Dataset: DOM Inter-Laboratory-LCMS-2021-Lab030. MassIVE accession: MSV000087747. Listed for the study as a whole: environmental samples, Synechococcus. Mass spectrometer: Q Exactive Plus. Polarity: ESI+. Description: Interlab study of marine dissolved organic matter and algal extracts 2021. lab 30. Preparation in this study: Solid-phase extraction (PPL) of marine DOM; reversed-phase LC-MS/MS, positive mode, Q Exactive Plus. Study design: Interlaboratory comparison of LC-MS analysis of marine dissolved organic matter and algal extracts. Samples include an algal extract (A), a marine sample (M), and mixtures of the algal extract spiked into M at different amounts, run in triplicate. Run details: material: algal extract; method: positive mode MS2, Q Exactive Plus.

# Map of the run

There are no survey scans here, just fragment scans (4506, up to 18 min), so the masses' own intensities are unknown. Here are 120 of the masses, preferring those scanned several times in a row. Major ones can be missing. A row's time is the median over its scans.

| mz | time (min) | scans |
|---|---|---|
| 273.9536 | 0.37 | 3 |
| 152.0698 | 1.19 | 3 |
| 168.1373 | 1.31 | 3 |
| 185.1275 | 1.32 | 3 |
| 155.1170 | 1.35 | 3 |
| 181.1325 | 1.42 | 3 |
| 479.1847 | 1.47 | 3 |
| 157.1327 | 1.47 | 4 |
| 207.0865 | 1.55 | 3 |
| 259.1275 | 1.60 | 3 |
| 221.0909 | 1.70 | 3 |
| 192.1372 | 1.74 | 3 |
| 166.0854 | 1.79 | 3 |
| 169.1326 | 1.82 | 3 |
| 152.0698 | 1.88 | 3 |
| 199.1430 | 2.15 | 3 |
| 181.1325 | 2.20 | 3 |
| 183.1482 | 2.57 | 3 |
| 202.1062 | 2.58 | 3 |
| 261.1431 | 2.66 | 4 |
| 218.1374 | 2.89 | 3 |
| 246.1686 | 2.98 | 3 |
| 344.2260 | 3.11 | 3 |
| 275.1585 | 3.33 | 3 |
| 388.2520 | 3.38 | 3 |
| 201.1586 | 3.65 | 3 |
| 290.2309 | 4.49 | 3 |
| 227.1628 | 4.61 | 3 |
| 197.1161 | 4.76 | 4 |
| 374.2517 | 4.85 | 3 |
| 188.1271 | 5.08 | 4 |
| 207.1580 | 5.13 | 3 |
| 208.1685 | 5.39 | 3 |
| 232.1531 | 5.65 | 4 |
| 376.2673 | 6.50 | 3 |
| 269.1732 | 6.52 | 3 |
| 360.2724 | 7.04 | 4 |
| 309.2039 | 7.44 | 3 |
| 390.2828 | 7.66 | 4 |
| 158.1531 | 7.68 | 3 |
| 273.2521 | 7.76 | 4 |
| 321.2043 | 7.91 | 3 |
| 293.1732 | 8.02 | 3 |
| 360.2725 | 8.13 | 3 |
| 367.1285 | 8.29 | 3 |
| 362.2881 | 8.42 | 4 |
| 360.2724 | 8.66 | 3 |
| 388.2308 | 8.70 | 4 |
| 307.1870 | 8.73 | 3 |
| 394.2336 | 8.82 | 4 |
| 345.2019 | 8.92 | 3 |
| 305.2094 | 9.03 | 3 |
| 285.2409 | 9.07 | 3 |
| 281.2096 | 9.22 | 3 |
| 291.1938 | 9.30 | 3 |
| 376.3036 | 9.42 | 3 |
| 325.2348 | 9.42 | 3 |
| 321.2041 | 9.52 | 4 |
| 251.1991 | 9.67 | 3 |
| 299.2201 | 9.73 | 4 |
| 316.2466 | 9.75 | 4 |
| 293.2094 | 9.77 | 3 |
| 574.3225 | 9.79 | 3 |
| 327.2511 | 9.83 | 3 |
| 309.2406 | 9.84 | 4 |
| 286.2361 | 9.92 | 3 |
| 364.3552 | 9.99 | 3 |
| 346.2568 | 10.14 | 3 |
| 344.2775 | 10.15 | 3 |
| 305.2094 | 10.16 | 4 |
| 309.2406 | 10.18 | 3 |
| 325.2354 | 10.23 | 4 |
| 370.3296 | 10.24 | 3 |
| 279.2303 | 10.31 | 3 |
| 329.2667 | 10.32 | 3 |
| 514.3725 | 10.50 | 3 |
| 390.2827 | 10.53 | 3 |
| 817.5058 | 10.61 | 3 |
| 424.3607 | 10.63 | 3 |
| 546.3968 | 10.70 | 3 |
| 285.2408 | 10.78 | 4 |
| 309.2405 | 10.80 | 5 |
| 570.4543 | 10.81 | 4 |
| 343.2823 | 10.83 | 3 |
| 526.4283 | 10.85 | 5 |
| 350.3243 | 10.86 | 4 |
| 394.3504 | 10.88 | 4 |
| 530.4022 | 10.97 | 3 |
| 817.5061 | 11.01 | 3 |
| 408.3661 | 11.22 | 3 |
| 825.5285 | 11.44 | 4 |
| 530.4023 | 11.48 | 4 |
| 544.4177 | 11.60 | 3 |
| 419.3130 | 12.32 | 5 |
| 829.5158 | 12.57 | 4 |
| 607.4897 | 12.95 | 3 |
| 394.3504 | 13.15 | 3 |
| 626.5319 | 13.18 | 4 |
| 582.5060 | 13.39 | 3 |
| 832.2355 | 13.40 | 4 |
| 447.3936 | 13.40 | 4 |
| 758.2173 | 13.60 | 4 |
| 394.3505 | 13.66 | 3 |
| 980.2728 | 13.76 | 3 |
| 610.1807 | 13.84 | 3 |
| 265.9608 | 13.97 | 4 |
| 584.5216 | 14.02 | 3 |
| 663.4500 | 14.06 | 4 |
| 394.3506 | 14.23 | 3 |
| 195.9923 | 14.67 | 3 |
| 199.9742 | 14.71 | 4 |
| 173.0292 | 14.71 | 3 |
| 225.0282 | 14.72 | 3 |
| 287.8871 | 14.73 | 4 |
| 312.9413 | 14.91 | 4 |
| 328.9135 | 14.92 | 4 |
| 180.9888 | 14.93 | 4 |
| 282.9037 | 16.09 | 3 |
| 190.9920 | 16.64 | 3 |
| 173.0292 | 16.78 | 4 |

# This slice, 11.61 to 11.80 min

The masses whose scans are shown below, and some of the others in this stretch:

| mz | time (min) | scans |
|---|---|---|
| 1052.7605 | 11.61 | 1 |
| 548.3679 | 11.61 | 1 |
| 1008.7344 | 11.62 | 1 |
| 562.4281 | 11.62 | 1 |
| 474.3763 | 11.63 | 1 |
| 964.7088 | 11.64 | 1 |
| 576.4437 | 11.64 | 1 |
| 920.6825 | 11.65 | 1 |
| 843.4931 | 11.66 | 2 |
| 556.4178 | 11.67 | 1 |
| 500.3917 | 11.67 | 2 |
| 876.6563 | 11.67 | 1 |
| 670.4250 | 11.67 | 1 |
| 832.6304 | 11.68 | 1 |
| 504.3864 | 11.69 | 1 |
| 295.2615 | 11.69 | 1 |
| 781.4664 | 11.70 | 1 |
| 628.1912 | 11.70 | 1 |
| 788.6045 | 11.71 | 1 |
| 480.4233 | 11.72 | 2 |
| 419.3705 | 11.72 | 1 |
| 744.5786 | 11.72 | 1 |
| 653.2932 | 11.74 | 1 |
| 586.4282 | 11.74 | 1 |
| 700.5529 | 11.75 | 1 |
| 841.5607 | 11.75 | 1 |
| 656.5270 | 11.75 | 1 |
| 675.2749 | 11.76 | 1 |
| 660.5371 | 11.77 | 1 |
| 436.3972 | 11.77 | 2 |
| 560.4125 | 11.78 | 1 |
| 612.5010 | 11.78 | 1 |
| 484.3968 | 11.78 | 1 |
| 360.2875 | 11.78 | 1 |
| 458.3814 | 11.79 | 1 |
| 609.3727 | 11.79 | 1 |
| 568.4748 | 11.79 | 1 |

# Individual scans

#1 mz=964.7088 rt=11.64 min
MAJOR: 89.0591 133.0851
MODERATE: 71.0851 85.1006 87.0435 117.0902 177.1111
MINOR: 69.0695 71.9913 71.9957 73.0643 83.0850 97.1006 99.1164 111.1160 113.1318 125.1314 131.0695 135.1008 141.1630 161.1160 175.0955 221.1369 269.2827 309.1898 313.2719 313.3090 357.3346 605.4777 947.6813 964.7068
C48H102NO17+; most likely C48H98O17 as [M+NH4]+. No structure assigned. (p = 0.97).
Assigned peaks:
  m/z 71.0851 C5H11+
  m/z 73.0643 C4H9O+
  m/z 83.0850 C6H11+
  m/z 85.1006 C6H13+
  m/z 87.0435 C4H7O2+
  m/z 89.0591 C4H9O2+
  m/z 97.1006 C7H13+
  m/z 111.1160 C8H15+
  m/z 117.0902 C6H13O2+
  m/z 131.0695 C6H11O3+
  m/z 133.0851 C6H13O3+
  m/z 177.1111 C8H17O4+
  m/z 221.1369 C10H21O5+
  m/z 313.3090 C20H41O2+
  m/z 964.7068 C48H102NO17+ precursor

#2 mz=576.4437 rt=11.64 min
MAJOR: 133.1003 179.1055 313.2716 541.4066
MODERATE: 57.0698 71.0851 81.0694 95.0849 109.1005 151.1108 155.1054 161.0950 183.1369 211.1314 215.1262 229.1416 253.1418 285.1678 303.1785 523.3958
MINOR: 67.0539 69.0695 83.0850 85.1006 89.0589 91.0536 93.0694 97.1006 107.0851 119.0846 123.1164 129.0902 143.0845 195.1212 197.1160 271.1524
C31H62NO8+; most likely C31H58O8 as [M+NH4]+. No structure assigned. (p = 0.99).
Assigned peaks:
  m/z 57.0698 C4H9+
  m/z 67.0539 C5H7+
  m/z 69.0695 C5H9+
  m/z 71.0851 C5H11+
  m/z 81.0694 C6H9+
  m/z 83.0850 C6H11+
  m/z 85.1006 C6H13+
  m/z 91.0536 C7H7+
  m/z 93.0694 C7H9+
  m/z 95.0849 C7H11+
  m/z 97.1006 C7H13+
  m/z 107.0851 C8H11+
  m/z 109.1005 C8H13+
  m/z 119.0846 C9H11+
  m/z 123.1164 C9H15+
  m/z 129.0902 C7H13O2+
  m/z 133.1003 C10H13+
  m/z 143.0845 C11H11+
  m/z 151.1108 C10H15O+
  m/z 155.1054 C9H15O2+
  m/z 161.0950 C11H13O+
  m/z 179.1055 C11H15O2+
  m/z 183.1369 C11H19O2+
  m/z 195.1212 C8H19O5+
  m/z 197.1160 C11H17O3+
  m/z 211.1314 C12H19O3+
  m/z 215.1262 C11H19O4+
  m/z 229.1416 C12H21O4+
  m/z 253.1418 C14H21O4+
  m/z 271.1524 C14H23O5+
  m/z 285.1678 C15H25O5+
  m/z 303.1785 C15H27O6+
  m/z 313.2716 C19H37O3+
  m/z 523.3958 C31H55O6+ (loss of 2 H2O + NH3)
  m/z 541.4066 C31H57O7+ (loss of H2O + NH3)

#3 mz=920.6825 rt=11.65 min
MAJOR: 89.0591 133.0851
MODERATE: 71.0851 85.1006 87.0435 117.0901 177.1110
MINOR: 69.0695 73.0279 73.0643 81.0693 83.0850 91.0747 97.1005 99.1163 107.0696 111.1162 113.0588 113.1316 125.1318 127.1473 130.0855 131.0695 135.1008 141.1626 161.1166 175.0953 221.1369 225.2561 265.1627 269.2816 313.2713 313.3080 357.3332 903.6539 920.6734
[M+NH4]+ of C46H94O16; a weak lead is CCCCCCCCCCCCCCCCOCCOCCOCCOCCOCCOCCOCCOCCOCCOCCOCCOCCOCCOCCOCCO or something close to it. (p = 0.51). Class: Organooxygen compounds.
Structure candidates for C46H94O16 [M+NH4]+, most likely first:
  CCCCCCCCCCCCCCCCOCCOCCOCCOCCOCCOCCOCCOCCOCCOCCOCCOCCOCCOCCOCCO, p=37%
  something else, p=63%
Assigned peaks:
  m/z 71.0851 C5H11+
  m/z 73.0643 C4H9O+
  m/z 85.1006 C6H13+
  m/z 87.0435 C4H7O2+
  m/z 89.0591 C4H9O2+
  m/z 97.1005 C7H13+
  m/z 117.0901 C6H13O2+
  m/z 131.0695 C6H11O3+
  m/z 133.0851 C6H13O3+
  m/z 177.1110 C8H17O4+
  m/z 313.3080 C20H41O2+
  m/z 920.6734 C46H98NO16+ precursor

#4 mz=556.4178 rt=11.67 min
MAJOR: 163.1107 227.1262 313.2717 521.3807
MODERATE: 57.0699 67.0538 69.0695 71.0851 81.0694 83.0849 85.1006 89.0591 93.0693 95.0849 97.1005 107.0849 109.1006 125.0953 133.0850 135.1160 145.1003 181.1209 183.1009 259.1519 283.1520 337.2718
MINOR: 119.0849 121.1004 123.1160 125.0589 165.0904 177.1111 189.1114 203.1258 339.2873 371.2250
C31H58NO7+; most likely C31H54O7 as [M+NH4]+. No structure assigned. (p = 0.96). Class: Glycerolipids.
Assigned peaks:
  m/z 57.0699 C4H9+
  m/z 67.0538 C5H7+
  m/z 69.0695 C5H9+
  m/z 71.0851 C5H11+
  m/z 81.0694 C6H9+
  m/z 83.0849 C6H11+
  m/z 85.1006 C6H13+
  m/z 93.0693 C7H9+
  m/z 95.0849 C7H11+
  m/z 97.1005 C7H13+
  m/z 107.0849 C8H11+
  m/z 109.1006 C8H13+
  m/z 119.0849 C9H11+
  m/z 121.1004 C9H13+
  m/z 123.1160 C9H15+
  m/z 125.0589 C7H9O2+
  m/z 125.0953 C8H13O+
  m/z 135.1160 C10H15+
  m/z 145.1003 C11H13+
  m/z 163.1107 C11H15O+
  m/z 165.0904 C10H13O2+
  m/z 181.1209 C11H17O2+
  m/z 183.1009 C10H15O3+
  m/z 189.1114 C9H17O4+
  m/z 203.1258 C10H19O4+
  m/z 227.1262 C12H19O4+
  m/z 259.1519 C13H23O5+
  m/z 283.1520 C15H23O5+
  m/z 313.2717 C19H37O3+
  m/z 337.2718 C21H37O3+
  m/z 339.2873 C21H39O3+
  m/z 521.3807 C31H53O6+ (loss of H2O + NH3)

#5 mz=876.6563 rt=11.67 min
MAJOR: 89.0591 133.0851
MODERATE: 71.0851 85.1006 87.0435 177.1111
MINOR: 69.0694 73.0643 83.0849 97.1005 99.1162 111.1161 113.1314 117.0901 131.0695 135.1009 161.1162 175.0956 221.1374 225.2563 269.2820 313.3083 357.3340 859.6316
[M+NH4]+ of C44H90O15; a weak lead is CCCCCCCCCCCCCCCCOCCOCCOCCOCCOCCOCCOCCOCCOCCOCCOCCOCCOCCOCCO or something close to it. (p = 0.52). Class: Organooxygen compounds.
Structure candidates for C44H90O15 [M+NH4]+, most likely first:
  CCCCCCCCCCCCCCCCOCCOCCOCCOCCOCCOCCOCCOCCOCCOCCOCCOCCOCCOCCO, p=43%
  something else, p=57%
Assigned peaks:
  m/z 71.0851 C5H11+
  m/z 73.0643 C4H9O+
  m/z 83.0849 C6H11+
  m/z 85.1006 C6H13+
  m/z 87.0435 C4H7O2+
  m/z 89.0591 C4H9O2+
  m/z 97.1005 C7H13+
  m/z 117.0901 C6H13O2+
  m/z 133.0851 C6H13O3+
  m/z 177.1111 C8H17O4+

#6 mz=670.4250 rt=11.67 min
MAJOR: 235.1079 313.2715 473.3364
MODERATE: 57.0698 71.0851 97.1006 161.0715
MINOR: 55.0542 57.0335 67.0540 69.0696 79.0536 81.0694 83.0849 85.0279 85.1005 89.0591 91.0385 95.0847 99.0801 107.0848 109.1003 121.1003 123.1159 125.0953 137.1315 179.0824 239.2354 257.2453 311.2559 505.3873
Tentative formulas, best first: C32H65NO11P+ 0.83. Under C32H65NO11P+: assigned ions: 473.3364 C26H50O5P+, 313.2715 C19H37O3+, 239.2354 C16H31O+, 235.1079 C10H20O4P+, 125.0953 C8H13O+, 109.1003 C8H13+, 107.0848 C8H11+, 97.1006 C7H13+, 95.0847 C7H11+, 85.1005 C6H13+, 83.0849 C6H11+, 81.0694 C6H9+, 71.0851 C5H11+, 69.0696 C5H9+, 67.0540 C5H7+, 57.0698 C4H9+, 57.0335 C3H5O+, 55.0542 C4H7+. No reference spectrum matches.

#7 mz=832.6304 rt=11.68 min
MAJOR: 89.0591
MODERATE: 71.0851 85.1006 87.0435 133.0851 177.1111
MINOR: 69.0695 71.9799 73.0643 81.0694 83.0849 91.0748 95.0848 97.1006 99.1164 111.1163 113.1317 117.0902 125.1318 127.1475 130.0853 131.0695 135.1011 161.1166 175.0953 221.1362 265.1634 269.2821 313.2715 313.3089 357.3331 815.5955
[M+NH4]+ of C42H86O14; a weak lead is CCCCCCCCCCCCCCCCOCCOCCOCCOCCOCCOCCOCCOCCOCCOCCOCCOCCOCCO or something close to it. (p = 0.56). Class: Organooxygen compounds.
Assigned peaks:
  m/z 71.0851 C5H11+
  m/z 73.0643 C4H9O+
  m/z 83.0849 C6H11+
  m/z 85.1006 C6H13+
  m/z 87.0435 C4H7O2+
  m/z 89.0591 C4H9O2+
  m/z 97.1006 C7H13+
  m/z 117.0902 C6H13O2+
  m/z 133.0851 C6H13O3+
  m/z 177.1111 C8H17O4+
  m/z 313.3089 C20H41O2+

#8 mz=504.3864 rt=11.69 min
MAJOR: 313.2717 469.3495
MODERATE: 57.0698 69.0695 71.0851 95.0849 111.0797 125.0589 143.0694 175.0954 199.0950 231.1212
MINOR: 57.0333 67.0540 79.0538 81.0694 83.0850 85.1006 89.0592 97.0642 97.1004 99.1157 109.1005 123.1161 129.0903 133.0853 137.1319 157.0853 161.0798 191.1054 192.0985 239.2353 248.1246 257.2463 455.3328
C27H54NO7+; most likely C27H50O7 as [M+NH4]+. No structure assigned. (p = 1.00). Class: Glycerolipids.
Assigned peaks:
  m/z 57.0698 C4H9+
  m/z 69.0695 C5H9+
  m/z 71.0851 C5H11+
  m/z 81.0694 C6H9+
  m/z 83.0850 C6H11+
  m/z 85.1006 C6H13+
  m/z 95.0849 C7H11+
  m/z 97.0642 C6H9O+
  m/z 109.1005 C8H13+
  m/z 111.0797 C7H11O+
  m/z 125.0589 C7H9O2+
  m/z 129.0903 C7H13O2+
  m/z 143.0694 C7H11O3+
  m/z 157.0853 C8H13O3+
  m/z 175.0954 C8H15O4+
  m/z 199.0950 C10H15O4+
  m/z 231.1212 C11H19O5+
  m/z 313.2717 C19H37O3+ (loss of C8H17NO4)
  m/z 469.3495 C27H49O6+ (loss of H2O + NH3)

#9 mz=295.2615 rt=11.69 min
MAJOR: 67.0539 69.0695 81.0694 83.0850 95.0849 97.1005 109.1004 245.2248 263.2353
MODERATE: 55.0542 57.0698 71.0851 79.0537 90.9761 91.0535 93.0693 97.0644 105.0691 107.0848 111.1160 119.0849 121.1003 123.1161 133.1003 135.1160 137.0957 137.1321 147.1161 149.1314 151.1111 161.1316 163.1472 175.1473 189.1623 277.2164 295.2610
Tentatively the lipid FA 18:1;O methyl ester (C19H36O3, [M+H-H2O]+). (p = 0.66).
Assigned peaks:
  m/z 55.0542 C4H7+
  m/z 57.0698 C4H9+
  m/z 67.0539 C5H7+
  m/z 69.0695 C5H9+
  m/z 71.0851 C5H11+
  m/z 79.0537 C6H7+
  m/z 81.0694 C6H9+
  m/z 83.0850 C6H11+
  m/z 91.0535 C7H7+
  m/z 93.0693 C7H9+
  m/z 95.0849 C7H11+
  m/z 97.0644 C6H9O+ (loss of C13H26O)
  m/z 97.1005 C7H13+ (loss of C12H22O2)
  m/z 105.0691 C8H9+
  m/z 107.0848 C8H11+ (loss of C11H24O2)
  m/z 109.1004 C8H13+ (loss of C11H22O2)
  m/z 111.1160 C8H15+ (loss of C11H20O2)
  m/z 119.0849 C9H11+
  m/z 121.1003 C9H13+ (loss of C10H22O2)
  m/z 123.1161 C9H15+ (loss of C10H20O2)
  m/z 133.1003 C10H13+
  m/z 135.1160 C10H15+ (loss of C9H20O2)
  m/z 137.0957 C9H13O+ (loss of C10H22O)
  m/z 137.1321 C10H17+ (loss of C9H18O2)
  m/z 147.1161 C11H15+
  m/z 149.1314 C11H17+ (loss of C8H18O2)
  m/z 151.1111 C10H15O+ (loss of C9H20O)
  m/z 161.1316 C12H17+
  m/z 163.1472 C12H19+ (loss of C7H16O2)
  m/z 245.2248 C18H29+
  m/z 263.2353 C18H31O+ (loss of CH4O)
  m/z 295.2610 C19H35O2+ precursor

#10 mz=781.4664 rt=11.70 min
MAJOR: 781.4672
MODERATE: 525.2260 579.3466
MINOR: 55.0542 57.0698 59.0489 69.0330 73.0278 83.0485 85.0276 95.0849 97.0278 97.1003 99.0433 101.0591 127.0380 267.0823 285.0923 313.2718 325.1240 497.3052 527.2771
Fragments with one fitting formula: 127.0380 C6H7O3+, 101.0591 C5H9O2+, 99.0433 C5H7O2+, 97.0278 C5H5O2+, 83.0485 C5H7O+, 55.0542 C4H7+. No confident formula. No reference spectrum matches.

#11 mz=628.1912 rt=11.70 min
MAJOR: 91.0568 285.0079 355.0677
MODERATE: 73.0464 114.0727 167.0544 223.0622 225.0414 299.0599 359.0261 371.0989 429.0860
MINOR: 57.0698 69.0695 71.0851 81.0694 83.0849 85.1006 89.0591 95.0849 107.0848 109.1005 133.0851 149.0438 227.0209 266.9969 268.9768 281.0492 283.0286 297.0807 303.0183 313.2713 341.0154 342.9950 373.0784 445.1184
Likely siloxane background ion. (p = 0.95)

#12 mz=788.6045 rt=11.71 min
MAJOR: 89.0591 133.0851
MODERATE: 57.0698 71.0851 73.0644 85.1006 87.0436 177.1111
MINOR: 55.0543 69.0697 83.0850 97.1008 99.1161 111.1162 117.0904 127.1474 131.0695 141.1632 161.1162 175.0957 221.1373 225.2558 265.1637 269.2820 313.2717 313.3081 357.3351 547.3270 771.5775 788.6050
C40H86NO13+; most likely C40H82O13 as [M+NH4]+. No structure assigned. (p = 0.98). Class: Organooxygen compounds.
Assigned peaks:
  m/z 57.0698 C4H9+
  m/z 71.0851 C5H11+
  m/z 73.0644 C4H9O+
  m/z 83.0850 C6H11+
  m/z 85.1006 C6H13+
  m/z 87.0436 C4H7O2+
  m/z 89.0591 C4H9O2+
  m/z 97.1008 C7H13+
  m/z 117.0904 C6H13O2+
  m/z 133.0851 C6H13O3+
  m/z 177.1111 C8H17O4+
  m/z 221.1373 C10H21O5+
  m/z 313.3081 C20H41O2+
  m/z 788.6050 C40H86NO13+ precursor

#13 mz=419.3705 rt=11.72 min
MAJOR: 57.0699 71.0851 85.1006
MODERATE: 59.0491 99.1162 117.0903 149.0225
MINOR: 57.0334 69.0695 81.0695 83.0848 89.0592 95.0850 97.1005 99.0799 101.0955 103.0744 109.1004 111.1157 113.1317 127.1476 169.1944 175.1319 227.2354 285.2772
[M+H]+ of C24H50O5; a weak lead is CCCCCCCCCCCCOCC(C)OCC(C)OCC(C)OCC(C)O or something close to it. (p = 0.55). Class: Organooxygen compounds.
Assigned peaks:
  m/z 57.0699 C4H9+
  m/z 59.0491 C3H7O+
  m/z 69.0695 C5H9+
  m/z 71.0851 C5H11+
  m/z 85.1006 C6H13+
  m/z 97.1005 C7H13+
  m/z 99.1162 C7H15+
  m/z 113.1317 C8H17+
  m/z 117.0903 C6H13O2+
  m/z 227.2354 C15H31O+ (loss of C9H20O4)

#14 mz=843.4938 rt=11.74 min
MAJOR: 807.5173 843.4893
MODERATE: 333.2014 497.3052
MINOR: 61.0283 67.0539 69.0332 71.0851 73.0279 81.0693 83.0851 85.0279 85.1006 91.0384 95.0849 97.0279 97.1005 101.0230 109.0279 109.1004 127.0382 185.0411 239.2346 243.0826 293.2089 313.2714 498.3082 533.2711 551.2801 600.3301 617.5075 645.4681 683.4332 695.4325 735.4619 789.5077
Precursor loses HCl to 807.5173. Fragments with one fitting formula: 91.0384 C3H7O3+, 85.0279 C4H5O2+, 71.0851 C5H11+. No confident formula. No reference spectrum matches.

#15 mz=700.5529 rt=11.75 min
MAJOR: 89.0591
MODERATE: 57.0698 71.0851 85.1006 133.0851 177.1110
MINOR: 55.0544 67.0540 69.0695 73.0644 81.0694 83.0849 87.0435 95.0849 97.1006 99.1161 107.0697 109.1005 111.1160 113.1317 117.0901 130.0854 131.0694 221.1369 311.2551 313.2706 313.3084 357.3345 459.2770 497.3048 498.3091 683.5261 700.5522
[M+NH4]+ of C36H74O11; a weak lead is CCCCCCCCCCCCCCCCOCCOCCOCCOCCOCCOCCOCCOCCOCCOCCO or something close to it. (p = 0.52). Class: Organooxygen compounds.
Structure candidates for C36H74O11 [M+NH4]+, most likely first:
  CCCCCCCCCCCCCCCCOCCOCCOCCOCCOCCOCCOCCOCCOCCOCCO, p=40%
  something else, p=60%
Assigned peaks:
  m/z 57.0698 C4H9+
  m/z 71.0851 C5H11+
  m/z 73.0644 C4H9O+
  m/z 83.0849 C6H11+
  m/z 85.1006 C6H13+
  m/z 87.0435 C4H7O2+
  m/z 89.0591 C4H9O2+
  m/z 97.1006 C7H13+
  m/z 117.0901 C6H13O2+
  m/z 133.0851 C6H13O3+
  m/z 177.1110 C8H17O4+
  m/z 313.3084 C20H41O2+
  m/z 683.5261 C36H75O11+ (loss of NH3)
  m/z 700.5522 C36H78NO11+ precursor

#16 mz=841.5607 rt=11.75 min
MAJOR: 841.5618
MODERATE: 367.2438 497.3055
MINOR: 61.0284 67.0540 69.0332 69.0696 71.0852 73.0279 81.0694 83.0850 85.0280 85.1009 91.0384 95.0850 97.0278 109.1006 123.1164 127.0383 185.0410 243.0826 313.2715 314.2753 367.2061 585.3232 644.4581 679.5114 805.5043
C44H82NaO13+; most likely C44H82O13 as [M+Na]+. No structure assigned. (p = 0.82). Class: Saccharolipids.
Assigned peaks:
  m/z 61.0284 C2H5O2+
  m/z 67.0540 C5H7+
  m/z 69.0332 C4H5O+
  m/z 69.0696 C5H9+
  m/z 71.0852 C5H11+
  m/z 73.0279 C3H5O2+
  m/z 81.0694 C6H9+
  m/z 83.0850 C6H11+
  m/z 85.0280 C4H5O2+
  m/z 85.1009 C6H13+
  m/z 91.0384 C3H7O3+
  m/z 95.0850 C7H11+
  m/z 97.0278 C5H5O2+
  m/z 109.1006 C8H13+
  m/z 123.1164 C9H15+
  m/z 127.0383 C6H7O3+
  m/z 185.0410 C6H10NaO5+
  m/z 243.0826 C9H16NaO6+
  m/z 313.2715 C19H37O3+
  m/z 367.2438 C19H36NaO5+
  m/z 497.3055 C25H46NaO8+
  m/z 679.5114 C40H71O8+
  m/z 841.5618 C44H82NaO13+ precursor

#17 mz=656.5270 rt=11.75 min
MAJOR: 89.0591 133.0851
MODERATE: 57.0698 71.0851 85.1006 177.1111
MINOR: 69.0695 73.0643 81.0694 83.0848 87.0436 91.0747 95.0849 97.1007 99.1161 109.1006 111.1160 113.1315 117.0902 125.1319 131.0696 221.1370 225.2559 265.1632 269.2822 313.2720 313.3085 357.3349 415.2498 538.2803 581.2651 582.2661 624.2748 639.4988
[M+NH4]+ of C34H70O10; probably CCCCCCCCCCCCCCCCOCCOCCOCCOCCOCCOCCOCCOCCOCCO or a near isomer. (p = 0.70). Class: Organooxygen compounds.
Assigned peaks:
  m/z 57.0698 C4H9+
  m/z 71.0851 C5H11+
  m/z 73.0643 C4H9O+
  m/z 83.0848 C6H11+
  m/z 85.1006 C6H13+
  m/z 87.0436 C4H7O2+
  m/z 97.1007 C7H13+
  m/z 99.1161 C7H15+
  m/z 117.0902 C6H13O2+
  m/z 313.3085 C20H41O2+
  m/z 639.4988 C34H71O10+ (loss of NH3)

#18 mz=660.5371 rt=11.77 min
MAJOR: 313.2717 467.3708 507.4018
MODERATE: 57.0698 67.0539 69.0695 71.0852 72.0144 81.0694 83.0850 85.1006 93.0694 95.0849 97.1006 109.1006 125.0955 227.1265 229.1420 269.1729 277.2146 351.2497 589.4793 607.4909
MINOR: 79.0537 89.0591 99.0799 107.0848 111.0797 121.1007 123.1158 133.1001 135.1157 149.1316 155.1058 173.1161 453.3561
Ion formula probably C37H74NO8+.
Assigned peaks:
  m/z 57.0698 C4H9+
  m/z 67.0539 C5H7+
  m/z 69.0695 C5H9+
  m/z 71.0852 C5H11+
  m/z 79.0537 C6H7+
  m/z 81.0694 C6H9+
  m/z 83.0850 C6H11+
  m/z 85.1006 C6H13+
  m/z 93.0694 C7H9+
  m/z 95.0849 C7H11+
  m/z 97.1006 C7H13+
  m/z 99.0799 C6H11O+
  m/z 107.0848 C8H11+
  m/z 109.1006 C8H13+
  m/z 111.0797 C7H11O+
  m/z 121.1007 C9H13+
  m/z 123.1158 C9H15+
  m/z 125.0955 C8H13O+
  m/z 133.1001 C10H13+
  m/z 135.1157 C10H15+
  m/z 149.1316 C11H17+
  m/z 155.1058 C9H15O2+
  m/z 173.1161 C9H17O3+
  m/z 227.1265 C12H19O4+
  m/z 229.1420 C12H21O4+
  m/z 269.1729 C15H25O4+
  m/z 277.2146 C18H29O2+
  m/z 313.2717 C19H37O3+
  m/z 589.4793 C37H65O5+
  m/z 607.4909 C37H67O6+ (loss of 2 H2O + NH3)

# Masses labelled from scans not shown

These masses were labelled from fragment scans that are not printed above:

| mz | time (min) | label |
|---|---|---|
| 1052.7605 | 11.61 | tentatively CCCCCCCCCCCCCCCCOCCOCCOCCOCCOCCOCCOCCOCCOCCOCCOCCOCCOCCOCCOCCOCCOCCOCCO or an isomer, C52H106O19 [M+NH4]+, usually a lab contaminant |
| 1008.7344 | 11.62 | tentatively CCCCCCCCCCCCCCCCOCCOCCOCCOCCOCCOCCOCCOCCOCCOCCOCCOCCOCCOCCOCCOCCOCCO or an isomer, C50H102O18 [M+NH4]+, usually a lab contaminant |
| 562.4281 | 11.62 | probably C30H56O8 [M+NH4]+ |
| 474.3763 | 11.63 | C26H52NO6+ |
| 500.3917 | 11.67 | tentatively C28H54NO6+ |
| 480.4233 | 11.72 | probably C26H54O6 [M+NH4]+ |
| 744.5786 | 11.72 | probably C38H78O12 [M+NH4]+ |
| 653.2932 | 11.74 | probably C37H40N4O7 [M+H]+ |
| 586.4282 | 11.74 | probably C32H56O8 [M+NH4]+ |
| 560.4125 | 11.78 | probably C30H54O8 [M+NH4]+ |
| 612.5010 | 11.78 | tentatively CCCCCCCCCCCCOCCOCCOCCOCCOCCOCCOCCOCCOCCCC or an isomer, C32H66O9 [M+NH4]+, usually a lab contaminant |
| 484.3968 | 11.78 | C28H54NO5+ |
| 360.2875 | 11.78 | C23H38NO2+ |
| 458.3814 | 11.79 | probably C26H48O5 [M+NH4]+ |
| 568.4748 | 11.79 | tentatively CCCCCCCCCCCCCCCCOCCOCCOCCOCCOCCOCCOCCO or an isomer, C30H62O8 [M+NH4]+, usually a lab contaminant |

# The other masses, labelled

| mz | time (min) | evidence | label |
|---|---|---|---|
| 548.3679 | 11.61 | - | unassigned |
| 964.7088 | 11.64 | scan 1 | probably C48H98O17 [M+NH4]+ |
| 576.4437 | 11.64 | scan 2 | probably C31H58O8 [M+NH4]+ |
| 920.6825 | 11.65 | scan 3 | tentatively CCCCCCCCCCCCCCCCOCCOCCOCCOCCOCCOCCOCCOCCOCCOCCOCCOCCOCCOCCOCCO or an isomer, C46H94O16 [M+NH4]+, usually a lab contaminant |
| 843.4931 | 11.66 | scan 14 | unassigned |
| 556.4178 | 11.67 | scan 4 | probably C31H54O7 [M+NH4]+ |
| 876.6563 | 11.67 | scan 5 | tentatively CCCCCCCCCCCCCCCCOCCOCCOCCOCCOCCOCCOCCOCCOCCOCCOCCOCCOCCOCCO or an isomer, C44H90O15 [M+NH4]+, usually a lab contaminant |
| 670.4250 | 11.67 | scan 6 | unassigned |
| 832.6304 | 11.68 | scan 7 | tentatively CCCCCCCCCCCCCCCCOCCOCCOCCOCCOCCOCCOCCOCCOCCOCCOCCOCCOCCO or an isomer, C42H86O14 [M+NH4]+, usually a lab contaminant |
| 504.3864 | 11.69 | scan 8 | probably C27H50O7 [M+NH4]+ |
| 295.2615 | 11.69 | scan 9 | tentatively FA 18:1;O methyl ester, C19H36O3 [M+H-H2O]+ |
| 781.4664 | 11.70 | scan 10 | unassigned |
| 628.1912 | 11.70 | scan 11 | probably a siloxane background ion |
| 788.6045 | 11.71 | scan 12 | probably C40H82O13 [M+NH4]+ |
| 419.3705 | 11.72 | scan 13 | tentatively CCCCCCCCCCCCOCC(C)OCC(C)OCC(C)OCC(C)O or an isomer, C24H50O5 [M+H]+, usually a lab contaminant |
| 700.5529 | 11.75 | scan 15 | tentatively CCCCCCCCCCCCCCCCOCCOCCOCCOCCOCCOCCOCCOCCOCCOCCO or an isomer, C36H74O11 [M+NH4]+, usually a lab contaminant |
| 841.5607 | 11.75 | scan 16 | probably C44H82O13 [M+Na]+ |
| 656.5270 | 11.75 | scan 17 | likely CCCCCCCCCCCCCCCCOCCOCCOCCOCCOCCOCCOCCOCCOCCO or an isomer, C34H70O10 [M+NH4]+, usually a lab contaminant |
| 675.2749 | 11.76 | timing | probably [M+Na]+ of the molecule that gives 653.2932 (C37H40N4O7) |
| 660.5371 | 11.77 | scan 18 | tentatively C37H74NO8+ |
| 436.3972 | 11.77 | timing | probably [M+NH4]+ of the molecule that gives 419.3705 (tentatively CCCCCCCCCCCCOCC(C)OCC(C)OCC(C)OCC(C)O or an isomer), usually a lab contaminant |
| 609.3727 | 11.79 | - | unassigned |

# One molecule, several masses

- At 11.72 min, 2 masses probably come from one molecule, tentatively CCCCCCCCCCCCOCC(C)OCC(C)OCC(C)OCC(C)O or an isomer (C24H50O5), usually a lab contaminant: 419.3705 [M+H]+ and 436.3972 [M+NH4]+.
- At 11.74 min, 2 masses probably come from one molecule, C37H40N4O7: 653.2932 [M+H]+ and 675.2749 [M+Na]+.